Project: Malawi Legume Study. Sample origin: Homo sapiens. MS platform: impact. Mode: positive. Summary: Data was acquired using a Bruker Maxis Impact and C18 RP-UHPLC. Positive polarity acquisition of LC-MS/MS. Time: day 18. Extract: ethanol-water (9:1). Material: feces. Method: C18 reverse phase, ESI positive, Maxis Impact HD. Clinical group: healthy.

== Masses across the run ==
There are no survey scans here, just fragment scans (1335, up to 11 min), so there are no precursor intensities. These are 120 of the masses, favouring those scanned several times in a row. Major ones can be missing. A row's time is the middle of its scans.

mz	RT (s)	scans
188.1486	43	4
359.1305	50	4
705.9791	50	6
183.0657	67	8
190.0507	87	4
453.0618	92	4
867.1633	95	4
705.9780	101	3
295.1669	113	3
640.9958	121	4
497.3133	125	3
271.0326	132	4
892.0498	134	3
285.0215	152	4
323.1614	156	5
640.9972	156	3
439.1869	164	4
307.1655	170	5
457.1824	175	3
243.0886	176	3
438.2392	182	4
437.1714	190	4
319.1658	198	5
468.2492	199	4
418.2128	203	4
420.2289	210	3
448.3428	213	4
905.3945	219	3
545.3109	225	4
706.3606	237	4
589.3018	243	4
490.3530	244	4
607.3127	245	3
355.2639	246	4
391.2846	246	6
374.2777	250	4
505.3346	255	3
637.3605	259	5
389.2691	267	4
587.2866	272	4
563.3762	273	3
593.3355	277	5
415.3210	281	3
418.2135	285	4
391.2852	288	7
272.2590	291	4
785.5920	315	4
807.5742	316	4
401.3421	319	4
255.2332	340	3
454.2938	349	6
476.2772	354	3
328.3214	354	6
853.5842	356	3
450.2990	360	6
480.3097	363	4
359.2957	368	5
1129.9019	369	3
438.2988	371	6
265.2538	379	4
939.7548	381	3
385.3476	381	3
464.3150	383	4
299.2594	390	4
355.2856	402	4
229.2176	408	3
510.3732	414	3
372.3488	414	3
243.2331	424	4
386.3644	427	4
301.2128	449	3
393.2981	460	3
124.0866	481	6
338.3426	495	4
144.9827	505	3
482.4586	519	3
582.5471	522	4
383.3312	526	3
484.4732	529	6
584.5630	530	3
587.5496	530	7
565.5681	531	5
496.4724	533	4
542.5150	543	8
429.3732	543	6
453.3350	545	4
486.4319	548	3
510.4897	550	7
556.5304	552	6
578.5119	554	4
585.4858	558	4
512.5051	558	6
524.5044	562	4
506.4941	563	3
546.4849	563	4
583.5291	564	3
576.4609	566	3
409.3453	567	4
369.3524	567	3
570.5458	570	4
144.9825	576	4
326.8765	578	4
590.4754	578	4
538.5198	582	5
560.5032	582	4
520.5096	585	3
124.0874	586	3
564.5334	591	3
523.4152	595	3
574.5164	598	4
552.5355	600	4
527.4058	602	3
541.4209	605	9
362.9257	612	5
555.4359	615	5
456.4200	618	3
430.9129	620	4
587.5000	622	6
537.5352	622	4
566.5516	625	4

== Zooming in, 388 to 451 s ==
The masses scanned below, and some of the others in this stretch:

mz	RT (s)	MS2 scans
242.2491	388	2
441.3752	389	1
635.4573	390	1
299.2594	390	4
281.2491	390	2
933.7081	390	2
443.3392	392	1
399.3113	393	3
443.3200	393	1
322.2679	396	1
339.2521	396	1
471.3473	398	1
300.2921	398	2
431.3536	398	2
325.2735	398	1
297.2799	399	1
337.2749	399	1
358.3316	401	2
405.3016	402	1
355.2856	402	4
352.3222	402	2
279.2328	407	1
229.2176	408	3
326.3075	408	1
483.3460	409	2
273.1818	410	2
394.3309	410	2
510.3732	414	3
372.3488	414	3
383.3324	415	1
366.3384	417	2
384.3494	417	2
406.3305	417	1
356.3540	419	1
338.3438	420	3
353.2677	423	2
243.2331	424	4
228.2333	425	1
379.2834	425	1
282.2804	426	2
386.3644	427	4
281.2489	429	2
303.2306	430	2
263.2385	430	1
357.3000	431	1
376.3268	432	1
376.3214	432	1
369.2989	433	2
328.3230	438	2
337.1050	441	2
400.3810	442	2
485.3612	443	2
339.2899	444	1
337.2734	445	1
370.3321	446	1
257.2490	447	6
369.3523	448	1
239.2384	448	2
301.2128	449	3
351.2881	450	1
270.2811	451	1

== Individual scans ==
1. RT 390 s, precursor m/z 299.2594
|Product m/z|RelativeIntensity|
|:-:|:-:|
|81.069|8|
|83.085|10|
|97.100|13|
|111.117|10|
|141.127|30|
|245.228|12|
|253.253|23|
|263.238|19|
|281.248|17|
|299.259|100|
Ion formula C18H35O3+; adduct and structure open. (p = 1.00).
Peak assignments:
299.259 = C18H35O3+ (precursor)
281.248 = C18H33O2+ (loss of H2O)
263.238 = C18H31O+ (loss of 2 H2O)
253.253 = C17H33O+ (loss of CH2O2)
245.228 = C18H29+ (loss of 3 H2O)
141.127 = C9H17O+
111.117 = C8H15+
97.100 = C7H13+
83.085 = C6H11+
81.069 = C6H9+

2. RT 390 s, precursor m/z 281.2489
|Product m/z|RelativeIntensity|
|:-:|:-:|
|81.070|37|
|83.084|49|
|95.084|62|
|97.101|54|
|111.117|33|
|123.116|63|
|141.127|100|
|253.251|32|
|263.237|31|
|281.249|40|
Ion formula C18H33O2+; adduct and structure open. (p = 1.00).
Peak assignments:
281.249 = C18H33O2+ (precursor)
263.237 = C18H31O+ (loss of H2O)
253.251 = C17H33O+ (loss of CO)
141.127 = C9H17O+
123.116 = C9H15+
111.117 = C8H15+
97.101 = C7H13+
83.084 = C6H11+
81.070 = C6H9+

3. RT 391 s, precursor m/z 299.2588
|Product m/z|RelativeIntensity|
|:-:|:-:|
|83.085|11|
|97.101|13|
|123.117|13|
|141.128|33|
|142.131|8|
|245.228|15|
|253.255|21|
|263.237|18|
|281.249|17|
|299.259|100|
Ion formula C18H35O3+; adduct and structure open. (p = 1.00).
Peak assignments:
299.259 = C18H35O3+ (precursor)
281.249 = C18H33O2+ (loss of H2O)
263.237 = C18H31O+ (loss of 2 H2O)
253.255 = C17H33O+ (loss of CH2O2)
245.228 = C18H29+ (loss of 3 H2O)
141.128 = C9H17O+
123.117 = C9H15+
97.101 = C7H13+
83.085 = C6H11+

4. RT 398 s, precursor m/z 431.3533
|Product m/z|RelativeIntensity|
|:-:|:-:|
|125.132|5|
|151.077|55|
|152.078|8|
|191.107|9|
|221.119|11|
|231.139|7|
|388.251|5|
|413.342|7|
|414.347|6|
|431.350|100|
Ion formula C28H47O3+; adduct and structure open. (p = 1.00).
Peak assignments:
431.350 = C28H47O3+ (precursor)
413.342 = C28H45O2+ (loss of H2O)
231.139 = C15H19O2+
221.119 = C13H17O3+
191.107 = C12H15O2+
151.077 = C9H11O2+
125.132 = C9H17+

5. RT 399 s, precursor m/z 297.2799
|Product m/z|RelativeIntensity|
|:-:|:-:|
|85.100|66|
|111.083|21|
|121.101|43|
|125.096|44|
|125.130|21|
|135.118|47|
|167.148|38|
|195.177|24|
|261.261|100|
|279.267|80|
Ion formula C19H37O2+; adduct and structure open. (p = 1.00).
Peak assignments:
279.267 = C19H35O+ (loss of H2O)
261.261 = C19H33+ (loss of 2 H2O)
135.118 = C10H15+
125.096 = C8H13O+
121.101 = C9H13+
85.100 = C6H13+

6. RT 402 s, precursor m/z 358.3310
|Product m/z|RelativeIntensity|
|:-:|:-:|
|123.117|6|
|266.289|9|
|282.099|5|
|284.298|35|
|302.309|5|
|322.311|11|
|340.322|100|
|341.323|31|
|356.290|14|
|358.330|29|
C21H44NO3+; most likely C21H43NO3 as [M+H]+. No structure assigned. (p = 0.79).
Peak assignments:
358.330 = C21H44NO3+ (precursor)
340.322 = C21H42NO2+ (loss of H2O)
322.311 = C21H40NO+ (loss of 2 H2O)
302.309 = C18H40NO2+ (loss of C3H4O)
284.298 = C18H38NO+ (loss of C3H6O2)
123.117 = C9H15+

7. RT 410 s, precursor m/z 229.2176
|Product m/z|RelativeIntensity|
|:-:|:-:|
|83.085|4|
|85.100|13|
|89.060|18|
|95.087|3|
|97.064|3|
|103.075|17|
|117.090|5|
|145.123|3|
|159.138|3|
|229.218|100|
Tentative: FA 14:0 (C14H28O2, [M+H]+).
Peak assignments:
229.218 = C14H29O2+ (precursor)
117.090 = C6H13O2+
103.075 = C5H11O2+
97.064 = C6H9O+
95.087 = C7H11+
85.100 = C6H13+
83.085 = C6H11+

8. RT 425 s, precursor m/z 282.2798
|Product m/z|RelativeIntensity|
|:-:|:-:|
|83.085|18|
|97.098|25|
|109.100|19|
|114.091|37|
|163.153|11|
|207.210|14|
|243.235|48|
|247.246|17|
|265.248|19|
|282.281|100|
Best ion formula, uncertain: C18H36NO+.

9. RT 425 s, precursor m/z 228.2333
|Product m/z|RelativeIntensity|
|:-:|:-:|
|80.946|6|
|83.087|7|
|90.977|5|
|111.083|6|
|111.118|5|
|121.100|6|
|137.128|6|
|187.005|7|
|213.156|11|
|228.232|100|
Ion formula C14H30NO+; adduct and structure open. A better scan would help confirm this.

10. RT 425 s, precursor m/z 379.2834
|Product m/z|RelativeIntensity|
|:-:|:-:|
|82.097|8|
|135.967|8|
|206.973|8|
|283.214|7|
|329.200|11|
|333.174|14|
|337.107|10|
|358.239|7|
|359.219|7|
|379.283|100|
Best ion formula, uncertain: C23H39O4+. A better scan would help confirm this.

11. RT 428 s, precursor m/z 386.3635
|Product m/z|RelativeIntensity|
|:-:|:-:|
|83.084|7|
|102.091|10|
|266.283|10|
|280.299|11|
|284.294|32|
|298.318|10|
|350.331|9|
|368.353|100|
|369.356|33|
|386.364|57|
Tentatively the lipid Cer 23:0;O2 (C23H47NO3, [M+H]+). (p = 0.62).
Peak assignments:
386.364 = C23H48NO3+ (precursor)
368.353 = C23H46NO2+ (loss of H2O)
284.294 = C18H38NO+
280.299 = C19H38N+
266.283 = C18H36N+
102.091 = C5H12NO+

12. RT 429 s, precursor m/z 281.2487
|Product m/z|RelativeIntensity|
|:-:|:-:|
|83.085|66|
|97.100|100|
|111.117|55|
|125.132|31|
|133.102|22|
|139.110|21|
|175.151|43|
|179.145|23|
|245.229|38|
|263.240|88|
C18H33O2+; most likely C18H32O2 as [M+H]+. No structure assigned. (p = 0.82).
Peak assignments:
263.240 = C18H31O+ (loss of H2O)
245.229 = C18H29+ (loss of 2 H2O)
179.145 = C12H19O+
133.102 = C10H13+
125.132 = C9H17+
111.117 = C8H15+
97.100 = C7H13+
83.085 = C6H11+

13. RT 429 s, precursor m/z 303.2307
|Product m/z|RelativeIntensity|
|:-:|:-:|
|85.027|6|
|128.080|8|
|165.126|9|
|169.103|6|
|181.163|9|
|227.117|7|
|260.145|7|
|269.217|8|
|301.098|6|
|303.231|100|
Comes out with scan 12, and together they fit one molecule, C18H32O2, as [M+H]+ there and [M+Na]+ here. From this scan alone: Best ion formula, uncertain: C20H31O2+. A better scan would help confirm this.

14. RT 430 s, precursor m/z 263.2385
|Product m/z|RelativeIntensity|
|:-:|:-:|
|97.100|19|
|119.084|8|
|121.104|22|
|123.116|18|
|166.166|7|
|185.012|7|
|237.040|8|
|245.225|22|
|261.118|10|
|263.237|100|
Best ion formula, uncertain: C18H31O+. (p = 0.84).
Peak assignments:
263.237 = C18H31O+ (precursor)
245.225 = C18H29+ (loss of H2O)
123.116 = C9H15+
119.084 = C9H11+
97.100 = C7H13+

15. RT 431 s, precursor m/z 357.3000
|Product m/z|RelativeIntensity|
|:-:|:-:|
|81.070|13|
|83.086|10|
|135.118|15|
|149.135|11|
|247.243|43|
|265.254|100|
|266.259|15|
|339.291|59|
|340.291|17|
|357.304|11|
C21H40O4, [M+H]+: MG 18:1 or an isomer (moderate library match).
Peak assignments:
357.304 = C21H41O4+ (precursor)
339.291 = C21H39O3+ (loss of H2O)
265.254 = C18H33O+ (loss of C3H8O3)
247.243 = C18H31+
135.118 = C10H15+
83.086 = C6H11+
81.070 = C6H9+

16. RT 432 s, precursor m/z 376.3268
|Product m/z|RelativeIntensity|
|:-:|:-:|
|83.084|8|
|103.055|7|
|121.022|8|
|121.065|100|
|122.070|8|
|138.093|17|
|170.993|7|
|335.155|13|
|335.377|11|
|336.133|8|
Fragments with one fitting formula: 103.055 C8H7+, 83.084 C6H11+. No formula scored well. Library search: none.

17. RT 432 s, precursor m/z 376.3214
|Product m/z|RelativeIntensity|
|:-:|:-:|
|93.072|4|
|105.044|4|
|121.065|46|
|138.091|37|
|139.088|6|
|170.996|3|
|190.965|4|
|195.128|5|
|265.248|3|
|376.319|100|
C24H42NO2+; most likely C24H41NO2 as [M+H]+. No structure assigned. (p = 0.83).
Peak assignments:
376.319 = C24H42NO2+ (precursor)
138.091 = C8H12NO+
121.065 = C8H9O+
93.072 = C7H9+
Structure candidates for C24H41NO2 [M+H]+, most likely first:
0.09 CCCCCCCCCCCCCCCC(=O)NCCc1cccc(O)c1 (in silico)
0.07 N-[2-(4-hydroxyphenyl)ethyl]hexadecanamide, CCCCCCCCCCCCCCCC(=O)NCCc1ccc(O)cc1
0.84 none of these

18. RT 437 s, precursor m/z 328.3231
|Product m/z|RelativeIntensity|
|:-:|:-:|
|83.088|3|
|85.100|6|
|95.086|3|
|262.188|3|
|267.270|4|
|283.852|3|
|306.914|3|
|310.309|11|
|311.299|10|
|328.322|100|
Tentatively NAE 18:0, CCCCCCCCCCCCCCCCCC(=O)NCCO or a related isomer (C20H41NO2, [M+H]+).

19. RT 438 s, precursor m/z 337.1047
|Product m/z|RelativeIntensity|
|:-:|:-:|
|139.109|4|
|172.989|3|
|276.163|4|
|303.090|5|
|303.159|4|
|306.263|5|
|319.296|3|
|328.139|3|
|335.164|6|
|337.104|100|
Best ion formula, uncertain: C18H18NaO5+. This ion alone may not settle the call.

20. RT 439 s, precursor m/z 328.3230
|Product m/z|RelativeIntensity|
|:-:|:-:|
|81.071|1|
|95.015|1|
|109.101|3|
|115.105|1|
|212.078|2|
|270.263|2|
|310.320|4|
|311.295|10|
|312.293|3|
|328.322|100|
C20H42NO2+; most likely C20H41NO2 as [M+H]+. No structure assigned. (p = 0.82).
Peak assignments:
328.322 = C20H42NO2+ (precursor)
312.293 = C19H38NO2+ (loss of CH4)
311.295 = C20H39O2+ (loss of NH3)
109.101 = C8H13+
81.071 = C6H9+
Structure candidates for C20H41NO2 [M+H]+, most likely first:
0.23 NAE 18:0, CCCCCCCCCCCCCCCCCC(=O)NCCO
0.06 methyl 19-aminononadecanoate, COC(=O)CCCCCCCCCCCCCCCCCCN
0.05 20-aminoicosanoic acid, NCCCCCCCCCCCCCCCCCCCC(=O)O
0.66 none of these

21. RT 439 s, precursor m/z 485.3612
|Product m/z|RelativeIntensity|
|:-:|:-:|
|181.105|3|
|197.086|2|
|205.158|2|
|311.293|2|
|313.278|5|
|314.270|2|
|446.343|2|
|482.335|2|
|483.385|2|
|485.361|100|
Best ion formula, uncertain: C31H49O4+. A better scan would help confirm this.

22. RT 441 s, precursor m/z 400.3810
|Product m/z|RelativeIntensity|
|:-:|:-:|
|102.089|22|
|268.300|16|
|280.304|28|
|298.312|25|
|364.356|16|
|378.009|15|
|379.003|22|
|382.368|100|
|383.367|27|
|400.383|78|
Probably Cer 24:0;O2, C24H49NO3, as [M+H]+.

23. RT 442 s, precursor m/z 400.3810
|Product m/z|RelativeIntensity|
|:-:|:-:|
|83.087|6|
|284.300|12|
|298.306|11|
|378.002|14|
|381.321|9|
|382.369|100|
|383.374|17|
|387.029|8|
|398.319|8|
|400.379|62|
Best ion formula, uncertain: C24H50NO3+. (p = 0.80).
Peak assignments:
400.379 = C24H50NO3+ (precursor)
382.369 = C24H48NO2+ (loss of H2O)
83.087 = C6H11+

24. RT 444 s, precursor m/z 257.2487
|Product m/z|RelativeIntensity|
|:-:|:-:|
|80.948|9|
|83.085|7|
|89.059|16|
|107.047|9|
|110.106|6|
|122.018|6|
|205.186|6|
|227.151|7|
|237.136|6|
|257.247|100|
Fragments with one fitting formula: 89.059 C4H9O2+, 83.085 C6H11+. Often a marker: 89.059 (polyethylene glycol unit); isomers are possible. No formula scored well. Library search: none.

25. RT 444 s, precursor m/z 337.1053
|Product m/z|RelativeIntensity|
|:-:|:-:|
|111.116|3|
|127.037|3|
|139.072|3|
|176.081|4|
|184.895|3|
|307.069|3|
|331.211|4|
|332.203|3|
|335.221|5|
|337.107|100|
Ion formula C18H18NaO5+; adduct and structure open. This ion alone may not settle the call.

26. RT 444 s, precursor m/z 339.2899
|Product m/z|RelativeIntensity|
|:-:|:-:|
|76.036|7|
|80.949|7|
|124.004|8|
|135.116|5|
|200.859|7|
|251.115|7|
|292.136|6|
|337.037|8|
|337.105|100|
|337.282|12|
Best ion formula, uncertain: C21H39O3+. A better scan would help confirm this. Much of the strong signal is not assigned to this ion.

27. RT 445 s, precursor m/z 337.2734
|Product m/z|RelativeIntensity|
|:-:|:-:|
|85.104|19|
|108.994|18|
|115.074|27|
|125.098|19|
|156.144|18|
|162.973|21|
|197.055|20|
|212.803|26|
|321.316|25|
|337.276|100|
Best ion formula, uncertain: C21H37O3+. A better scan would help confirm this.

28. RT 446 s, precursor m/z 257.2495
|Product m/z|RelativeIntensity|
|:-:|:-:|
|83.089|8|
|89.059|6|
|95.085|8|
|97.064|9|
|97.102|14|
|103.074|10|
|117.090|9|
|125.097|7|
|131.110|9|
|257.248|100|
Best ion formula, uncertain: C16H33O2+.

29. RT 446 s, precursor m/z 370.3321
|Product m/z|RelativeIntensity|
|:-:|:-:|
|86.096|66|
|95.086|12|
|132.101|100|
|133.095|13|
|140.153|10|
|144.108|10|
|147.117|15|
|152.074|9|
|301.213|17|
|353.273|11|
Ion formula C22H44NO3+; adduct and structure open. (p = 0.99).
Peak assignments:
147.117 = C11H15+
132.101 = C6H14NO2+
95.086 = C7H11+
86.096 = C5H12N+

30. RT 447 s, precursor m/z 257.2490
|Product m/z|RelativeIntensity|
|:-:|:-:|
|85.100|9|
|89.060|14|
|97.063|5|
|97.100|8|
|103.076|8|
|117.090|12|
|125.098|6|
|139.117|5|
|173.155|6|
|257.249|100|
Ion formula C16H33O2+; adduct and structure open. (p = 0.99). Class: Fatty Acyls.
Peak assignments:
257.249 = C16H33O2+ (precursor)
173.155 = C10H21O2+ (loss of C6H12)
125.098 = C8H13O+
117.090 = C6H13O2+
103.076 = C5H11O2+
85.100 = C6H13+

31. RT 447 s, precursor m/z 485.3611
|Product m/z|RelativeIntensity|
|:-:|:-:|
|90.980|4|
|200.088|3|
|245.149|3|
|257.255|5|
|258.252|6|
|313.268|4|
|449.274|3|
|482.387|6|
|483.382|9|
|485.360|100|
Best ion formula, uncertain: C31H49O4+. A better scan would help confirm this.

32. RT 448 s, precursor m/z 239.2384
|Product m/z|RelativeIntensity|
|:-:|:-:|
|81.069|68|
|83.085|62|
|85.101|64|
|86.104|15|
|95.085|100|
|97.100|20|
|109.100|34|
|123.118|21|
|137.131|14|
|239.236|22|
Ion formula C16H31O+; adduct and structure open. (p = 1.00). Class: Fatty Acyls.
Peak assignments:
239.236 = C16H31O+ (precursor)
137.131 = C10H17+
123.118 = C9H15+
109.100 = C8H13+
97.100 = C7H13+
95.085 = C7H11+
85.101 = C6H13+
83.085 = C6H11+
81.069 = C6H9+

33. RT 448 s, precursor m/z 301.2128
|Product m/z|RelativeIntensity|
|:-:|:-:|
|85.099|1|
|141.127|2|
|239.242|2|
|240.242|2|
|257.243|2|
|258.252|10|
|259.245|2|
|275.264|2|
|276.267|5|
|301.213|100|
No formula scored well. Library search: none.

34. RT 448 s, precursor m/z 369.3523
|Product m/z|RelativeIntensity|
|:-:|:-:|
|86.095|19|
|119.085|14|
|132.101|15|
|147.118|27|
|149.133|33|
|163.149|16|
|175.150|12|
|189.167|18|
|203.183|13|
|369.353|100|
Fragments with one fitting formula: 163.149 C12H19+, 86.095 C5H12N+. Often a marker: 86.095 (leucine or isoleucine immonium); isomers are possible. No formula scored well. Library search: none.

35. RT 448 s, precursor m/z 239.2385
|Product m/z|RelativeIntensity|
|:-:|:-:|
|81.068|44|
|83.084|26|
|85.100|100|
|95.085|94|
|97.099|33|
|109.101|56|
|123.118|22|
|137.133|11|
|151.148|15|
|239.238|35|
Ion formula C16H31O+; adduct and structure open. (p = 1.00).
Peak assignments:
239.238 = C16H31O+ (precursor)
151.148 = C11H19+ (loss of C5H12O)
137.133 = C10H17+
123.118 = C9H15+
109.101 = C8H13+
95.085 = C7H11+
85.100 = C6H13+
83.084 = C6H11+
81.068 = C6H9+

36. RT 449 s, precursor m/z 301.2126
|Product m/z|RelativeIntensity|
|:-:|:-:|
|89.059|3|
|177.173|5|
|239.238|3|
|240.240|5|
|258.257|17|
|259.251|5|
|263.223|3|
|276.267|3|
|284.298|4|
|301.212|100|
Best ion formula, uncertain: C18H30NaO2+. This ion alone may not settle the call.

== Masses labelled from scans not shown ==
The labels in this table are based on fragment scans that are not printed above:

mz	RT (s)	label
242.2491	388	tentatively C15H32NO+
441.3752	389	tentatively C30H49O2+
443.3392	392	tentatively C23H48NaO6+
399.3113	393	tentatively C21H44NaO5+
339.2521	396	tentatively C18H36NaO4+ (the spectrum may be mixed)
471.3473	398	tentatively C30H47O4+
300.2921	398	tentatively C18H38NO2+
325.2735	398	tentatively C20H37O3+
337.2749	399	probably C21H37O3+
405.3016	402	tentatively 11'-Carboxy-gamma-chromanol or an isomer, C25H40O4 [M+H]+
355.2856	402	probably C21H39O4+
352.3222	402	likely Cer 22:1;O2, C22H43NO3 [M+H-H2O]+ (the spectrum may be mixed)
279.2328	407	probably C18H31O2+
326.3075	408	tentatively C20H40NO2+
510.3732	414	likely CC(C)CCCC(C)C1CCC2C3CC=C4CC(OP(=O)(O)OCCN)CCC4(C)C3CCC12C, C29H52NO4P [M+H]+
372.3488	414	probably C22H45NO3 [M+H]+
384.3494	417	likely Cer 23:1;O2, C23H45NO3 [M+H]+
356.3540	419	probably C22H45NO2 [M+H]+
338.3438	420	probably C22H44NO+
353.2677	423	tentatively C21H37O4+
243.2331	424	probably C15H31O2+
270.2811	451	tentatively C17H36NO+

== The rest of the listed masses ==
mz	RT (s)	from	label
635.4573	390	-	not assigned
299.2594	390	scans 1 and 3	C18H35O3+
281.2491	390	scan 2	C18H33O2+
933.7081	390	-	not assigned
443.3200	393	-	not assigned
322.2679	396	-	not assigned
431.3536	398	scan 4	C28H47O3+
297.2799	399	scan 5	C19H37O2+
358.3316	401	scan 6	probably C21H43NO3 [M+H]+
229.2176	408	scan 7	tentatively FA 14:0 or an isomer, C14H28O2 [M+H]+
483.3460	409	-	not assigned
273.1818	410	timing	probably [M+2Na-H]+ of the molecule that gives 229.2176 (tentatively FA 14:0 or an isomer)
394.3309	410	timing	probably [M+Na]+ of the molecule that gives 372.3488 (C22H45NO3)
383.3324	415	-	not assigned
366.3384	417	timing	probably [M+H-H2O]+ of the molecule that gives 384.3494 (likely Cer 23:1;O2)
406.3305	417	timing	probably [M+Na]+ of the molecule that gives 384.3494 (likely Cer 23:1;O2)
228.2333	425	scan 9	probably C14H30NO+
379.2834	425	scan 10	tentatively C23H39O4+
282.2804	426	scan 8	tentatively C18H36NO+
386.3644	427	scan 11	tentatively Cer 23:0;O2, C23H47NO3 [M+H]+
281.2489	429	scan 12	probably C18H32O2 [M+H]+
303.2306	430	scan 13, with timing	tentatively C20H31O2+, though it may just be [M+Na]+ of the molecule that gives 281.2489 (C18H32O2)
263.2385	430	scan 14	tentatively C18H31O+
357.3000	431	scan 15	tentatively MG 18:1 or an isomer, C21H40O4 [M+H]+
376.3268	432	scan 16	not assigned
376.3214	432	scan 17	probably C24H41NO2 [M+H]+
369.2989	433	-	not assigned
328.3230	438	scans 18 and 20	tentatively NAE 18:0 or an isomer, C20H41NO2 [M+H]+
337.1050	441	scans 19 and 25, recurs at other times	tentatively C18H18NaO5+ (perhaps background, or a peak's tail)
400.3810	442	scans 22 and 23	likely Cer 24:0;O2, C24H49NO3 [M+H]+
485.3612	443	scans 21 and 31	tentatively C31H49O4+
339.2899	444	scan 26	tentatively C21H39O3+ (the spectrum may be mixed)
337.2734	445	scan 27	tentatively C21H37O3+
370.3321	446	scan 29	C22H44NO3+
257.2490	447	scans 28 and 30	tentatively C16H33O2+
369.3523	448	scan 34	not assigned
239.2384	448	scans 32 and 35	C16H31O+
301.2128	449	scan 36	tentatively C18H30NaO2+
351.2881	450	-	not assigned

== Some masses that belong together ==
- At 408 s, 2 masses probably come from one molecule, tentatively FA 14:0 or an isomer (C14H28O2): 229.2176 [M+H]+ and 273.1818 [M+2Na-H]+.
- At 414 s, 2 masses probably come from one molecule, C22H45NO3: 372.3488 [M+H]+ and 394.3309 [M+Na]+.
- At 417 s, 3 masses probably come from one molecule, likely Cer 23:1;O2 (C23H45NO3): 384.3494 [M+H]+, 406.3305 [M+Na]+ and 366.3384 [M+H-H2O]+.